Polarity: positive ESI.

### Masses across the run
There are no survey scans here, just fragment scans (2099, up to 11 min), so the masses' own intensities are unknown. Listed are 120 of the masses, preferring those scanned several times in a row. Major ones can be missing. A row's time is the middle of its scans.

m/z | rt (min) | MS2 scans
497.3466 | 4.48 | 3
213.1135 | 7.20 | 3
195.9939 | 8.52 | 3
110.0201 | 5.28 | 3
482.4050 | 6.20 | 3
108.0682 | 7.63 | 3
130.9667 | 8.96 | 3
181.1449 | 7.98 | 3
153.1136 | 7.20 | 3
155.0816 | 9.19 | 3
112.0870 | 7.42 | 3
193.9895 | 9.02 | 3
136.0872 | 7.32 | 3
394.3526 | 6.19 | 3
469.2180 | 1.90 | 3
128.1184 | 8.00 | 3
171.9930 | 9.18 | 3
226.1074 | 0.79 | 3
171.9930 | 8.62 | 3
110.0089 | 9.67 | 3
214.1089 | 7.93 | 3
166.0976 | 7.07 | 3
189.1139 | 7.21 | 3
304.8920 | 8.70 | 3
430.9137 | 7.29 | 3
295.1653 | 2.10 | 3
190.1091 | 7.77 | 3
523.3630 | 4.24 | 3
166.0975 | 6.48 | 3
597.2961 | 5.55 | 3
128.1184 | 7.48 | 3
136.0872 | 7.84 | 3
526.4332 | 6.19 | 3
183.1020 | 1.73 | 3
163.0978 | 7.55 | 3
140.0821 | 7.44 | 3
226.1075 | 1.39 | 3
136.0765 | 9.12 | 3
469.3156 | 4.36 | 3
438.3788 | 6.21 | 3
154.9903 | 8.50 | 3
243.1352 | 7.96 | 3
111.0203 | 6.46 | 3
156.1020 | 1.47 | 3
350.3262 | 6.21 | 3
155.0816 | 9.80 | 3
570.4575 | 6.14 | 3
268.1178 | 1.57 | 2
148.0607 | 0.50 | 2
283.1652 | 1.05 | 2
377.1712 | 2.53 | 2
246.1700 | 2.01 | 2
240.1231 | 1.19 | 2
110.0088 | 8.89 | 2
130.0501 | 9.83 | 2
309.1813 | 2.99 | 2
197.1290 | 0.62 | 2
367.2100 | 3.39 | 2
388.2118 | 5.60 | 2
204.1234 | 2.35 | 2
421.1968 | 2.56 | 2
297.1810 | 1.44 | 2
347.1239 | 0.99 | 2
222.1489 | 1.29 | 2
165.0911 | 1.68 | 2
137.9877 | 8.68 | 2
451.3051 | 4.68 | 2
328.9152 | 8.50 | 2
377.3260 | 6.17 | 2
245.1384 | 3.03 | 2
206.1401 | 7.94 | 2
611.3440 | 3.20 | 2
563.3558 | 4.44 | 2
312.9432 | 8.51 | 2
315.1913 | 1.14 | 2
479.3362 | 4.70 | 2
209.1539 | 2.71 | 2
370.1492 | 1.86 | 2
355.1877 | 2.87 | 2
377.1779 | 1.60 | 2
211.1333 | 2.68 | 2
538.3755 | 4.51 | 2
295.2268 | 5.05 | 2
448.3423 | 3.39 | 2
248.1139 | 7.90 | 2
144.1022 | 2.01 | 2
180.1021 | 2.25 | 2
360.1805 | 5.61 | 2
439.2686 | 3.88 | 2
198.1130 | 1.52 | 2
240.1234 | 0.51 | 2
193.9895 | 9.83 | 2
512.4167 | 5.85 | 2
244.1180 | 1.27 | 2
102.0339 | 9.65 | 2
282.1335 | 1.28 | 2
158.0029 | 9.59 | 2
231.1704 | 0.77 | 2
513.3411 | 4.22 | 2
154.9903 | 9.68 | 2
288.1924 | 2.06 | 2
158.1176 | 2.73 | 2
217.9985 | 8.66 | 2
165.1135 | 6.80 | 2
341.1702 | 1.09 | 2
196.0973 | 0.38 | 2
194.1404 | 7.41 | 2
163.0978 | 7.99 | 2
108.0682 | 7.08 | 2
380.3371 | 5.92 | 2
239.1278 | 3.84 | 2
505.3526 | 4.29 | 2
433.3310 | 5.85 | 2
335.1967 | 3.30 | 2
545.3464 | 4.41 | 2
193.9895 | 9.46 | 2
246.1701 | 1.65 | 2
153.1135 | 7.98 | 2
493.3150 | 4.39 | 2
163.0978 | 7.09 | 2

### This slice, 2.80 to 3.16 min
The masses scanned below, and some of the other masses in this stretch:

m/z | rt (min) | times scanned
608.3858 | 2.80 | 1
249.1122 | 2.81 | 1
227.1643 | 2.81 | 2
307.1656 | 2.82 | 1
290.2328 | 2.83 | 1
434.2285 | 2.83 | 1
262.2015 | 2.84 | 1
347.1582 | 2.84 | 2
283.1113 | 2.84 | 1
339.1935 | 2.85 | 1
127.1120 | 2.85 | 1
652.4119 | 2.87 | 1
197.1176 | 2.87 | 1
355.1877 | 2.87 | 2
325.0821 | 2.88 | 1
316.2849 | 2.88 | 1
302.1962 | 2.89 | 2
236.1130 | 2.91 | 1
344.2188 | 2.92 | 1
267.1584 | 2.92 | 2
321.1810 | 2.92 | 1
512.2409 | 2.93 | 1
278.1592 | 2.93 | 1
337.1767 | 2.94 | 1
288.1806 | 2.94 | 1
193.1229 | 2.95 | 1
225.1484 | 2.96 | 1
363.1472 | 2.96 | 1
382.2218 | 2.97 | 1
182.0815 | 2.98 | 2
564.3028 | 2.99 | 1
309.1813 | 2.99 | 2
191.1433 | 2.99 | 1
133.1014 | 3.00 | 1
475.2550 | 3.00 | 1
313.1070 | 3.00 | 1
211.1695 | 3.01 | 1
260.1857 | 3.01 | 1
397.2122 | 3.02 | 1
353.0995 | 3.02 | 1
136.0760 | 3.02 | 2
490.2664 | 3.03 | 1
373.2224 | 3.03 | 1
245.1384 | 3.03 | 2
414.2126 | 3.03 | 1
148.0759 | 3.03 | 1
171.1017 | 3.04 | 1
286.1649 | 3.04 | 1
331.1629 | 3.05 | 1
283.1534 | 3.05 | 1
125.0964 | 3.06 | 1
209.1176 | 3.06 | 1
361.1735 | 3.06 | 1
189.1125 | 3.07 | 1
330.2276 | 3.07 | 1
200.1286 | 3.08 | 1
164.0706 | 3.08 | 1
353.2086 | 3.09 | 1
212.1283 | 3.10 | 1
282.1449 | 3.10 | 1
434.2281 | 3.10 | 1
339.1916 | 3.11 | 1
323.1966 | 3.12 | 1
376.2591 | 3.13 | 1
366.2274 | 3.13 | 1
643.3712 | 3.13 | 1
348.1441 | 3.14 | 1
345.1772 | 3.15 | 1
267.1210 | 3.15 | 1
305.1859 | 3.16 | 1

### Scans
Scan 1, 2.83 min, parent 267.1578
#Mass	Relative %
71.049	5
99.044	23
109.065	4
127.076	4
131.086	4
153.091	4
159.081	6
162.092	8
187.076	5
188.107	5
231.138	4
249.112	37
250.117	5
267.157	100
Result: By mass alone: 131.086 C10H11+, 127.076 C7H11O2+, 109.065 C7H9O+, 99.044 C5H7O2+, 71.049 C4H7O+.

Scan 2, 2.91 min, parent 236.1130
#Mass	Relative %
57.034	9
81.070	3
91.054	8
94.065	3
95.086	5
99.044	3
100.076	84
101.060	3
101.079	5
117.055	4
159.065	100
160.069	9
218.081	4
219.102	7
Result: Ion formula C9H18NO6+; adduct and structure open. Estimated probability 1.00.
Peak formulas, by exact mass:
  159.065 C7H11O4+ loss of C2H7NO2
  95.086 C7H11+ loss of C2H7NO6
  91.054 C7H7+
  57.034 C3H5O+ loss of C6H13NO5

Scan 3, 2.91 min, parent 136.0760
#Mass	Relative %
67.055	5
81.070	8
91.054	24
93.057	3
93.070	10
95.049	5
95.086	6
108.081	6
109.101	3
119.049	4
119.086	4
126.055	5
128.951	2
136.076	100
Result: Ion formula C8H10NO+; adduct and structure open. Estimated probability 1.00.
Peak formulas, by exact mass:
  136.076 precursor
  119.049 C8H7O+ loss of NH3
  108.081 C7H10N+ loss of CO
  95.049 C6H7O+ loss of C2H3N
  93.070 C7H9+ loss of HNCO
  91.054 C7H7+ loss of CH3NO
  81.070 C6H9+ loss of C2HNO
  67.055 C5H7+ loss of C3H3NO

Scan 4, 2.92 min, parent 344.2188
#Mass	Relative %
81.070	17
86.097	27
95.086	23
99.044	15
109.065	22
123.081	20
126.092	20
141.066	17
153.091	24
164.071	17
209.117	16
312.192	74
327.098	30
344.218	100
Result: Neutral losses: CH4O to 312.192. By mass alone: 141.066 C6H9N2O2+, 126.092 C7H12NO+, 123.081 C8H11O+, 109.065 C7H9O+, 99.044 C5H7O2+, 95.086 C7H11+, 86.097 C5H12N+, 81.070 C6H9+. Possible markers: 86.097 (leucine or isoleucine immonium).

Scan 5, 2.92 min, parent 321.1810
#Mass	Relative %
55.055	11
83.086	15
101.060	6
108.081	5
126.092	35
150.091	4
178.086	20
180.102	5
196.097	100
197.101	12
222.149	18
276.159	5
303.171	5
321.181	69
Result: Best ion formula, uncertain: C17H25N2O4+. Estimated probability 0.81.
Peak formulas, by exact mass:
  321.181 precursor
  303.171 C17H23N2O3+ loss of H2O
  276.159 C16H22NO3+ loss of CH3NO
  222.149 C13H20NO2+ loss of C4H5NO2
  196.097 C10H14NO3+ loss of C7H11NO
  180.102 C10H14NO2+ loss of C7H11NO2
  178.086 C10H12NO2+ loss of C7H13NO2
  126.092 C7H12NO+ loss of C10H13NO3
  108.081 C7H10N+
  101.060 C5H9O2+
  83.086 C6H11+
  55.055 C4H7+

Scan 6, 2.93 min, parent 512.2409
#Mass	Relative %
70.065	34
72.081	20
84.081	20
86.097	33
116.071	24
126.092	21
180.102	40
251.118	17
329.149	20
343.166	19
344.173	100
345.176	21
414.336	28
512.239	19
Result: By mass alone: 126.092 C7H12NO+, 116.071 C5H10NO2+, 86.097 C5H12N+, 84.081 C5H10N+, 72.081 C4H10N+, 70.065 C4H8N+. Possible markers: 86.097 (leucine or isoleucine immonium), 84.081 (lysine or pipecolate immonium), 70.065 (proline immonium).

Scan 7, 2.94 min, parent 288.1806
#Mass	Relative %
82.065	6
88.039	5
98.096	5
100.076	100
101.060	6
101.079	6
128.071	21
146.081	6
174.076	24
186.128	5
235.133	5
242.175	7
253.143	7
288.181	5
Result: C14H26NO5+; most likely C14H25NO5 as [M+H]+. No structure assigned. Estimated probability 0.84. Class: Carboxylic acids and derivatives.
Peak formulas, by exact mass:
  288.181 precursor
  253.143 C14H21O4+ loss of H2O + NH3
  242.175 C13H24NO3+ loss of CH2O2
  235.133 C14H19O3+ loss of 2 H2O + NH3
  186.128 C13H16N+
  174.076 C7H12NO4+ loss of C7H14O
  146.081 C6H12NO3+ loss of C8H14O2
  128.071 C6H10NO2+ loss of C8H16O3
  101.060 C5H9O2+ loss of C9H17NO3
  100.076 C5H10NO+ loss of C9H16O4
  98.096 C6H12N+ loss of C8H14O5
  88.039 C3H6NO2+
  82.065 C5H8N+

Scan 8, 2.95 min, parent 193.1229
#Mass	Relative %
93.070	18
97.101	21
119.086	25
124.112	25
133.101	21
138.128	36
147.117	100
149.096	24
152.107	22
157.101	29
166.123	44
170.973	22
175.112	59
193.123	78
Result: Ion formula C12H17O2+; adduct and structure open. Estimated probability 1.00.
Peak formulas, by exact mass:
  193.123 precursor
  175.112 C12H15O+ loss of H2O
  157.101 C12H13+ loss of 2 H2O
  149.096 C10H13O+ loss of C2H4O
  147.117 C11H15+ loss of CH2O2
  133.101 C10H13+ loss of C2H4O2
  119.086 C9H11+ loss of C3H6O2
  97.101 C7H13+ loss of C5H4O2
  93.070 C7H9+ loss of C5H8O2

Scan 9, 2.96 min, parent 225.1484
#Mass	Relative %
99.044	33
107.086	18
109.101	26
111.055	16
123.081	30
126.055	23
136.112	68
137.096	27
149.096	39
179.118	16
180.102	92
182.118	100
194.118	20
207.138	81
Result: Best ion formula, uncertain: C13H21O3+. Estimated probability 0.83.
Peak formulas, by exact mass:
  207.138 C13H19O2+ loss of H2O
  149.096 C10H13O+ loss of C3H8O2
  137.096 C9H13O+ loss of C4H8O2
  123.081 C8H11O+ loss of C5H10O2
  109.101 C8H13+ loss of C5H8O3
  107.086 C8H11+ loss of C5H10O3
  99.044 C5H7O2+ loss of C8H14O

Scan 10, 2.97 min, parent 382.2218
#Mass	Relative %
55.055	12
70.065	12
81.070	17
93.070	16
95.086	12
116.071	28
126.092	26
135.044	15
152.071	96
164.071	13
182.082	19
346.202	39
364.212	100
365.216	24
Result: Best ion formula, uncertain: C20H32NO6+. Estimated probability 0.85.
Peak formulas, by exact mass:
  364.212 C20H30NO5+ loss of H2O
  346.202 C20H28NO4+ loss of 2 H2O
  182.082 C9H12NO3+
  164.071 C9H10NO2+
  152.071 C8H10NO2+
  135.044 C8H7O2+
  126.092 C7H12NO+
  116.071 C5H10NO2+
  95.086 C7H11+
  93.070 C7H9+
  81.070 C6H9+
  70.065 C4H8N+
  55.055 C4H7+

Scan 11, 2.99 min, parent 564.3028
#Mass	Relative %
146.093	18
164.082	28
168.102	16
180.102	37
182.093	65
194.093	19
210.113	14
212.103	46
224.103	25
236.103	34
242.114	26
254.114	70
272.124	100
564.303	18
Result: Candidate ion formulas, none certain: C27H42N5O8+ 0.15. By mass alone: 146.093 C5H12N3O2+.

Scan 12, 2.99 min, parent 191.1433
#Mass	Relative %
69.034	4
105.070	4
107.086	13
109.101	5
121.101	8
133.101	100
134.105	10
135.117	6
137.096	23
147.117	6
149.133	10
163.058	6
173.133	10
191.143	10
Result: Ion formula C13H19O+; adduct and structure open. Estimated probability 1.00.
Structure candidates for C13H18O [M+H]+, most likely first:
  4-(2,6,6-trimethylcyclohex-2-en-1-ylidene)but-3-en-2-one, CC(=O)C=C=C1C(C)=CCCC1(C)C 21%
  4-(2,4,4-trimethylcyclohexa-1,5-dien-1-yl)but-3-en-2-one, CC(=O)C=CC1=C(C)CC(C)(C)C=C1 4%
  something else 75%
Peak formulas, by exact mass:
  191.143 precursor
  173.133 C13H17+ loss of H2O
  149.133 C11H17+ loss of C2H2O
  147.117 C11H15+ loss of C2H4O
  137.096 C9H13O+ loss of C4H6
  135.117 C10H15+ loss of C3H4O
  133.101 C10H13+ loss of C3H6O
  121.101 C9H13+ loss of C4H6O
  109.101 C8H13+ loss of C5H6O
  107.086 C8H11+ loss of C5H8O
  105.070 C8H9+ loss of C5H10O
  69.034 C4H5O+ loss of C9H14

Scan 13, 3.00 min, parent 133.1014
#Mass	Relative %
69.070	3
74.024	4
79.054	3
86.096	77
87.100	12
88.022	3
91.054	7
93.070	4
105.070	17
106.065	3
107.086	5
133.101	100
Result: Neutral losses: C2H4 to 105.070. By mass alone: 107.086 C8H11+, 105.070 C8H9+, 93.070 C7H9+, 91.054 C7H7+.

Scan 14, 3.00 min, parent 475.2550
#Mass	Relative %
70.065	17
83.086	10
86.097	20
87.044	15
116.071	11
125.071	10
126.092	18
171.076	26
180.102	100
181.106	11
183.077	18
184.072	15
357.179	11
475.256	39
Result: Candidate ion formulas, none certain: C24H35N4O6+ 0.16. By mass alone: 171.076 C7H11N2O3+, 126.092 C7H12NO+, 125.071 C6H9N2O+, 116.071 C5H10NO2+, 87.044 C4H7O2+, 86.097 C5H12N+, 83.086 C6H11+, 70.065 C4H8N+. Possible markers: 70.065 (proline immonium).

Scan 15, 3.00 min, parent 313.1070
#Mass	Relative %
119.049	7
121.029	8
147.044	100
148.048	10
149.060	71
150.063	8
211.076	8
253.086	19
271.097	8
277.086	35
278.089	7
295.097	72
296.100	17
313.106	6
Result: Ion formula C18H17O5+; adduct and structure open. Estimated probability 1.00.
Peak formulas, by exact mass:
  313.106 precursor
  295.097 C18H15O4+ loss of H2O
  277.086 C18H13O3+ loss of 2 H2O
  271.097 C16H15O4+ loss of C2H2O
  253.086 C16H13O3+ loss of C2H4O2
  211.076 C14H11O2+ loss of C4H6O3
  149.060 C9H9O2+ loss of C9H8O3
  147.044 C9H7O2+ loss of C9H10O3
  121.029 C7H5O2+ loss of C11H12O3
  119.049 C8H7O+ loss of C10H10O4

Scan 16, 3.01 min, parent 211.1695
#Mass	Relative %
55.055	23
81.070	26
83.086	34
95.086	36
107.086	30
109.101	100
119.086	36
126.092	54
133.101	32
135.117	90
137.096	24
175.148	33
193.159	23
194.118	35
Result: C13H23O2+; most likely C13H22O2 as [M+H]+. No structure assigned. Estimated probability 0.81.
Peak formulas, by exact mass:
  193.159 C13H21O+ loss of H2O
  175.148 C13H19+ loss of 2 H2O
  137.096 C9H13O+ loss of C4H10O
  135.117 C10H15+ loss of C3H8O2
  133.101 C10H13+
  109.101 C8H13+ loss of C5H10O2
  107.086 C8H11+ loss of C5H12O2
  95.086 C7H11+ loss of C6H12O2
  83.086 C6H11+ loss of C7H12O2
  81.070 C6H9+ loss of C7H14O2
  55.055 C4H7+ loss of C9H16O2

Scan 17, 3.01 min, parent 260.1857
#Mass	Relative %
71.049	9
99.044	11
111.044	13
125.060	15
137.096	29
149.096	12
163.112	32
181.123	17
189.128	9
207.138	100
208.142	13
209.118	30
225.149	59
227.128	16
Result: C13H26NO4+; most likely C13H22O4 as [M+NH4]+. No structure assigned. Estimated probability 0.99.
Peak formulas, by exact mass:
  225.149 C13H21O3+ loss of H2O + NH3
  207.138 C13H19O2+ loss of 2 H2O + NH3
  189.128 C13H17O+
  181.123 C11H17O2+
  163.112 C11H15O+
  149.096 C10H13O+
  137.096 C9H13O+
  125.060 C7H9O2+
  111.044 C6H7O2+
  99.044 C5H7O2+ loss of C8H19NO2
  71.049 C4H7O+ loss of C9H19NO3

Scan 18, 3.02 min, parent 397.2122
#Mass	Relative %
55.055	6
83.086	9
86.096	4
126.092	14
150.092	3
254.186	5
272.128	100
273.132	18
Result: Best ion formula, uncertain: C23H29N2O4+. Estimated probability 0.67.
Peak formulas, by exact mass:
  272.128 C16H18NO3+ loss of C7H11NO
  126.092 C7H12NO+
  83.086 C6H11+
  55.055 C4H7+

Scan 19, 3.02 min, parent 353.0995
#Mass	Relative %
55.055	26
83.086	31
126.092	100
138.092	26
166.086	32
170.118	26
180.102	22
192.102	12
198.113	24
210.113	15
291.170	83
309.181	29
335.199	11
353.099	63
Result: Best ion formula, uncertain: C18H18NaO6+. A better scan would help confirm this. Much of the strong signal is not assigned to this ion.

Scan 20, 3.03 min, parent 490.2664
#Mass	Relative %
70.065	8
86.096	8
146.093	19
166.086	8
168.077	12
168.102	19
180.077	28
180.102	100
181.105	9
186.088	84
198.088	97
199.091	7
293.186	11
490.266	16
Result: Best ion formula, uncertain: C24H36N5O6+. This spectrum alone may not be enough to confirm it. Estimated probability 0.60.
Peak formulas, by exact mass:
  490.266 precursor
  293.186 C16H25N2O3+ loss of C8H11N3O3
  198.088 C8H12N3O3+
  186.088 C7H12N3O3+
  180.102 C10H14NO2+
  180.077 C8H10N3O2+
  168.102 C9H14NO2+
  168.077 C7H10N3O2+
  166.086 C9H12NO2+
  146.093 C5H12N3O2+
  86.096 C5H12N+
  70.065 C4H8N+

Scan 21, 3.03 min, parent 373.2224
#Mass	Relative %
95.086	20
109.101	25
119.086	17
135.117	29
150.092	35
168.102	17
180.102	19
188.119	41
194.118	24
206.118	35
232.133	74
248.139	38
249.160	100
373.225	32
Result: By mass alone: 150.092 C9H12NO+, 135.117 C10H15+, 119.086 C9H11+, 109.101 C8H13+, 95.086 C7H11+.

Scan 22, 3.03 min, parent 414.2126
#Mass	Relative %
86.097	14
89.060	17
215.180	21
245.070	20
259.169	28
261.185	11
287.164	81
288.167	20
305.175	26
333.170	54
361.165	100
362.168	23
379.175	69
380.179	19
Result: C20H32NO8+; most likely C20H28O8 as [M+NH4]+. No structure assigned. Estimated probability 0.96.
Peak formulas, by exact mass:
  379.175 C20H27O7+ loss of H2O + NH3
  361.165 C20H25O6+ loss of 2 H2O + NH3
  333.170 C19H25O5+
  305.175 C18H25O4+ loss of C2H7NO4
  287.164 C18H23O3+
  261.185 C17H25O2+ loss of C3H7NO6
  259.169 C17H23O2+ loss of C3H9NO6
  215.180 C16H23+ loss of C4H9NO8
  89.060 C4H9O2+

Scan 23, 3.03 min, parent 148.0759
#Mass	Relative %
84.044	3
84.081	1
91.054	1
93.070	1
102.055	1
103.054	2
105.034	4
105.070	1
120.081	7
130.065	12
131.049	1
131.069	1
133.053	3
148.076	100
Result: C9H10NO+; most likely C9H9NO as [M+H]+. No structure assigned. Estimated probability 0.98.
Structure candidates for C9H9NO [M+H]+, most likely first:
  3-methyl-2-oxindole, CC1C(O)=Nc2ccccc21 12%
  something else 88%
Peak formulas, by exact mass:
  148.076 precursor
  133.053 C8H7NO+•
  131.049 C9H7O+ loss of NH3
  130.065 C9H8N+ loss of H2O
  120.081 C8H10N+ loss of CO
  105.070 C8H9+ loss of HNCO
  105.034 C7H5O+ loss of C2H5N
  103.054 C8H7+ loss of CH3NO
  93.070 C7H9+ loss of C2HNO
  91.054 C7H7+ loss of C2H3NO
  84.044 C4H6NO+ loss of C5H4

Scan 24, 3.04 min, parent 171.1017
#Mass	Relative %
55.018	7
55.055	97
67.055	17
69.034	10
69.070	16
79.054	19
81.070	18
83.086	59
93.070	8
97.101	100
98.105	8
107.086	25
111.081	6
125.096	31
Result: Ion formula C9H15O3+; adduct and structure open. Estimated probability 1.00. Class: Lactones.
Peak formulas, by exact mass:
  125.096 C8H13O+ loss of CH2O2
  111.081 C7H11O+ loss of C2H4O2
  107.086 C8H11+ loss of CH2O2 + H2O
  97.101 C7H13+ loss of C2H2O3
  93.070 C7H9+ loss of C2H6O3
  83.086 C6H11+ loss of C3H4O3
  81.070 C6H9+ loss of C3H6O3
  79.054 C6H7+ loss of C3H8O3
  69.070 C5H9+ loss of C4H6O3
  69.034 C4H5O+ loss of C5H10O2
  67.055 C5H7+ loss of C4H8O3
  55.055 C4H7+ loss of C5H8O3
  55.018 C3H3O+ loss of C6H12O2

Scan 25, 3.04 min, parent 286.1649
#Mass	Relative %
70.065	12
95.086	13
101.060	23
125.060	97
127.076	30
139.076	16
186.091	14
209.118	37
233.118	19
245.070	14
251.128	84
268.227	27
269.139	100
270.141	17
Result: Ion formula C14H24NO5+; adduct and structure open. Estimated probability 1.00.
Peak formulas, by exact mass:
  269.139 C14H21O5+ loss of NH3
  251.128 C14H19O4+ loss of H2O + NH3
  233.118 C14H17O3+ loss of 2 H2O + NH3
  209.118 C12H17O3+ loss of C2H7NO2
  186.091 C12H12NO+
  139.076 C8H11O2+ loss of C6H13NO3
  127.076 C7H11O2+ loss of C7H13NO3
  125.060 C7H9O2+ loss of C7H15NO3
  101.060 C5H9O2+ loss of C9H15NO3
  95.086 C7H11+ loss of C7H13NO5

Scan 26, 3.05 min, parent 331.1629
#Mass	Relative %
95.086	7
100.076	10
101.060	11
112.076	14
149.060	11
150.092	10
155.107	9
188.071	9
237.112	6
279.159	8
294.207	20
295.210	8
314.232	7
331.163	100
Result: By mass alone: 155.107 C9H15O2+, 150.092 C9H12NO+, 112.076 C6H10NO+, 101.060 C5H9O2+, 100.076 C5H10NO+, 95.086 C7H11+.

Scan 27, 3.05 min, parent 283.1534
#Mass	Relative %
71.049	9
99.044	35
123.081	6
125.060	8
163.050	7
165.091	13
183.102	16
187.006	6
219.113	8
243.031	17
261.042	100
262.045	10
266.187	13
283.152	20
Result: Best ion formula, uncertain: C15H23O5+. A better scan would help confirm this. Much of the strong signal is not assigned to this ion.

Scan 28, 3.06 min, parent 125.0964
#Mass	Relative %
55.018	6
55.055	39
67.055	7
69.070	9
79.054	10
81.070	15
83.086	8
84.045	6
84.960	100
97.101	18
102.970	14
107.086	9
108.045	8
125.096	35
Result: C8H13O+; most likely C8H12O as [M+H]+. No structure assigned.

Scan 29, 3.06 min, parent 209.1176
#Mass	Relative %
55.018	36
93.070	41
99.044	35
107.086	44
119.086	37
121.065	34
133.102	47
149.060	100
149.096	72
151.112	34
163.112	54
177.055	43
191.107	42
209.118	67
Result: Formula only (level 4): ion C12H17O3+; adduct uncertain.
Peak formulas, by exact mass:
  209.118 precursor
  191.107 C12H15O2+ loss of H2O
  163.112 C11H15O+ loss of CH2O2
  151.112 C10H15O+ loss of C2H2O2
  149.096 C10H13O+ loss of C2H4O2
  149.060 C9H9O2+ loss of C3H8O
  133.102 C10H13+ loss of C2H4O3
  121.065 C8H9O+ loss of C4H8O2
  119.086 C9H11+ loss of C3H6O3
  107.086 C8H11+ loss of C4H6O3
  99.044 C5H7O2+ loss of C7H10O
  93.070 C7H9+ loss of C5H8O3
  55.018 C3H3O+ loss of C9H14O2

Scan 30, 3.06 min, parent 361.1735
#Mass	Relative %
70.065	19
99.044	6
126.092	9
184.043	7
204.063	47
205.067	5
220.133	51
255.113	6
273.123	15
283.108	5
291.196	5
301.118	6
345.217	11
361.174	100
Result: By mass alone: 126.092 C7H12NO+, 99.044 C5H7O2+, 70.065 C4H8N+. Possible markers: 70.065 (proline immonium).

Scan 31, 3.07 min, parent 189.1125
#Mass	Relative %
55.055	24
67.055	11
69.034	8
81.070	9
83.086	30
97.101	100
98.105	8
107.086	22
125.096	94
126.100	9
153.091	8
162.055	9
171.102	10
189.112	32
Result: C9H16O4, seen as [M+H]+. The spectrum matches Azelaic acid, O=C(O)CCCCCCCC(=O)O (MSI level 2). Lipid shorthand: FA 9:1;O2. Belongs to Lipids and lipid-like molecules / Fatty Acyls.
Peak formulas, by exact mass:
  189.112 precursor
  171.102 C9H15O3+ loss of H2O
  153.091 C9H13O2+ loss of 2 H2O
  125.096 C8H13O+ loss of CH2O2 + H2O
  107.086 C8H11+
  97.101 C7H13+ loss of C2H4O4
  83.086 C6H11+ loss of C3H6O4
  81.070 C6H9+ loss of C3H8O4
  69.034 C4H5O+ loss of C5H12O3
  67.055 C5H7+ loss of C4H10O4
  55.055 C4H7+ loss of C5H10O4

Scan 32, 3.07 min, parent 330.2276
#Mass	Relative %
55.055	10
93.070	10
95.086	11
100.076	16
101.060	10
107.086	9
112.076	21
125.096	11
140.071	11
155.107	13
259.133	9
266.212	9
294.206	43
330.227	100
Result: Best ion formula, uncertain: C17H32NO5+. A better scan would help confirm this. Estimated probability 0.84.
Structure candidates for C17H28O5 [M+NH4]+, most likely first:
  Arteether, CCOC1OC2OC3(C)CCC4C(C)CCC(C1C)C24OO3 15%
  something else 85%
Peak formulas, by exact mass:
  330.227 precursor
  294.206 C17H28NO3+ loss of 2 H2O
  266.212 C16H28NO2+ loss of CH2O2 + H2O
  155.107 C9H15O2+ loss of C8H17NO3
  140.071 C7H10NO2+ loss of C10H22O3
  125.096 C8H13O+
  112.076 C6H10NO+
  107.086 C8H11+
  101.060 C5H9O2+
  100.076 C5H10NO+
  95.086 C7H11+
  93.070 C7H9+
  55.055 C4H7+

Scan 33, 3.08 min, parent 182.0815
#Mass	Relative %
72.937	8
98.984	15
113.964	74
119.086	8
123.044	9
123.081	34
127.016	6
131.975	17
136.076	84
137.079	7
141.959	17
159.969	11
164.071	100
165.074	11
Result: C9H12NO3+; most likely C9H11NO3 as [M+H]+. No structure assigned. Estimated probability 0.88.
Peak formulas, by exact mass:
  164.071 C9H10NO2+ loss of H2O
  136.076 C8H10NO+ loss of CH2O2
  123.081 C8H11O+ loss of CHNO2
  123.044 C7H7O2+ loss of C2H5NO

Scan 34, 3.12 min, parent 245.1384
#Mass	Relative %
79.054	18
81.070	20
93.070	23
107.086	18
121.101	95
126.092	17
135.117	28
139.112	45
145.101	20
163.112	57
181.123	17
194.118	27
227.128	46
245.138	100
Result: C12H21O5+; most likely C12H20O5 as [M+H]+. No structure assigned. Estimated probability 0.92.
Structure candidates for C12H20O5 [M+H]+, most likely first:
  Pandangolide 1a, CC1CCCCCC(O)C(=O)C(O)CC(=O)O1 9%
  6-[5-(carboxymethyl)oxolan-2-yl]hexanoic acid, O=C(O)CCCCCC1CCC(CC(=O)O)O1 5%
  O=C(O)CCCCCCCC1OC(=O)CC1O 3%
  something else 83%
Peak formulas, by exact mass:
  245.138 precursor
  227.128 C12H19O4+ loss of H2O
  181.123 C11H17O2+ loss of CH2O2 + H2O
  163.112 C11H15O+
  145.101 C11H13+
  139.112 C9H15O+ loss of C3H6O4
  135.117 C10H15+ loss of C2H6O5
  121.101 C9H13+ loss of C3H8O5
  107.086 C8H11+ loss of C4H10O5
  93.070 C7H9+ loss of C5H12O5
  81.070 C6H9+ loss of C6H12O5
  79.054 C6H7+ loss of C6H14O5

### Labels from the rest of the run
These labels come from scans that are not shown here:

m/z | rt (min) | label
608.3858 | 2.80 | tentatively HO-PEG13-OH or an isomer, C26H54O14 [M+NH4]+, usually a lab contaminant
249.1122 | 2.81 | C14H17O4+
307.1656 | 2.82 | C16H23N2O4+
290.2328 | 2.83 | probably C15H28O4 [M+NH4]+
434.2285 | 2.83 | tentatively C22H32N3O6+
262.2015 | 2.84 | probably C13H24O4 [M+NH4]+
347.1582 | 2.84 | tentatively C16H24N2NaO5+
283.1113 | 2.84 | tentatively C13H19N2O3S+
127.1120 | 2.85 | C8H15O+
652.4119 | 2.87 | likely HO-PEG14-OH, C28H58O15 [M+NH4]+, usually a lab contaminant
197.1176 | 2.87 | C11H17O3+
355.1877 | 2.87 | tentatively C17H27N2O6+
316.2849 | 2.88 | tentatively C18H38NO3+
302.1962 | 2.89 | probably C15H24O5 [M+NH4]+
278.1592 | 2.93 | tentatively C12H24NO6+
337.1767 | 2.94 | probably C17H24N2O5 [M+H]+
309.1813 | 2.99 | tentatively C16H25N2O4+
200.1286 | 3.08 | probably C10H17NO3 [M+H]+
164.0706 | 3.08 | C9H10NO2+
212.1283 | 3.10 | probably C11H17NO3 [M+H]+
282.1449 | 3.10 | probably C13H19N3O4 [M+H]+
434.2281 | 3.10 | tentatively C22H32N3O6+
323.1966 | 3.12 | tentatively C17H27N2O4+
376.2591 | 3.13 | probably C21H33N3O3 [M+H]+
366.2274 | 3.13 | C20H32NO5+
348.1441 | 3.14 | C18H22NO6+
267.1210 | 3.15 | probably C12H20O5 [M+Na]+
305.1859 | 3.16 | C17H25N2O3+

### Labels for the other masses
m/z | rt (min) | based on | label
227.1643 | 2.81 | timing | probably [M+H-H2O]+ of the molecule that gives 262.2015 (C13H24O4)
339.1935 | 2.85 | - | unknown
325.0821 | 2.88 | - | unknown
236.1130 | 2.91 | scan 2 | C9H18NO6+
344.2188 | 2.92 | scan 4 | unknown
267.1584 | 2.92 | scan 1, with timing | probably [M+H-H2O]+ of the molecule that gives 302.1962 (C15H24O5)
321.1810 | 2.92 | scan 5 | tentatively C17H25N2O4+
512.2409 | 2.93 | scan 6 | unknown
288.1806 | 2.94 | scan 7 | probably C14H25NO5 [M+H]+
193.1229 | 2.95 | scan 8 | C12H17O2+
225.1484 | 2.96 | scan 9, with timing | probably [M+H-H2O]+ of the molecule that gives 260.1857 (C13H22O4)
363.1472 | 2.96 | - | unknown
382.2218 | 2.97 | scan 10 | tentatively C20H32NO6+
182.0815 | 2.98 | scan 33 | probably C9H11NO3 [M+H]+
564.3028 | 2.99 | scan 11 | unknown
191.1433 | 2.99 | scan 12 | C13H19O+
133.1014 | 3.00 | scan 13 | unknown
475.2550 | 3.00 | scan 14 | unknown
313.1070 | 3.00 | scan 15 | C18H17O5+
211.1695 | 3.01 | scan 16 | probably C13H22O2 [M+H]+
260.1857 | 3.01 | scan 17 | probably C13H22O4 [M+NH4]+
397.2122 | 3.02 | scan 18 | tentatively C23H29N2O4+
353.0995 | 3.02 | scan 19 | tentatively C18H18NaO6+ (the spectrum may be mixed)
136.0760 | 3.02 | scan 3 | C8H10NO+
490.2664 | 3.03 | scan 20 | tentatively C24H36N5O6+
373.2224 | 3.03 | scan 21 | unknown
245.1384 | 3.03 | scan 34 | probably C12H20O5 [M+H]+
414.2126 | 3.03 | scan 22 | probably C20H28O8 [M+NH4]+
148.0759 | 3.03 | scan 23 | probably C9H9NO [M+H]+
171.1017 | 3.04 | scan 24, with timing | probably [M+H-H2O]+ of the molecule that gives 189.1125 (putatively Azelaic acid)
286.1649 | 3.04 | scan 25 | C14H24NO5+
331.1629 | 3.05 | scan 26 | unknown
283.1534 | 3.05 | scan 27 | tentatively C15H23O5+ (the spectrum may be mixed)
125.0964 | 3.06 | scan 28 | probably C8H12O [M+H]+
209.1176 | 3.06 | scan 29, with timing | probably [M+H-2H2O]+ of the molecule that gives 245.1384 (C12H20O5)
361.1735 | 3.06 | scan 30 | unknown
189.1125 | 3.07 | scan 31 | putatively Azelaic acid, C9H16O4 [M+H]+
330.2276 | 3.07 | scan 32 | tentatively C17H32NO5+
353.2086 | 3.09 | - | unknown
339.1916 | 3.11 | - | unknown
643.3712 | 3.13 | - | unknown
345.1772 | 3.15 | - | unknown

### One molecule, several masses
- At 2.84 min, 2 masses probably come from one molecule, C13H24O4: 262.2015 [M+NH4]+ and 227.1643 [M+H-H2O]+.
- At 2.89 min, 2 masses probably come from one molecule, C15H24O5: 302.1962 [M+NH4]+ and 267.1584 [M+H-H2O]+.
- At 3.01 min, 2 masses probably come from one molecule, C13H22O4: 260.1857 [M+NH4]+ and 225.1484 [M+H-H2O]+.
- At 3.03 min, 2 masses probably come from one molecule, C12H20O5: 245.1384 [M+H]+ and 209.1176 [M+H-2H2O]+.
- At 3.07 min, 2 masses probably come from one molecule, putatively Azelaic acid (C9H16O4): 189.1125 [M+H]+ and 171.1017 [M+H-H2O]+.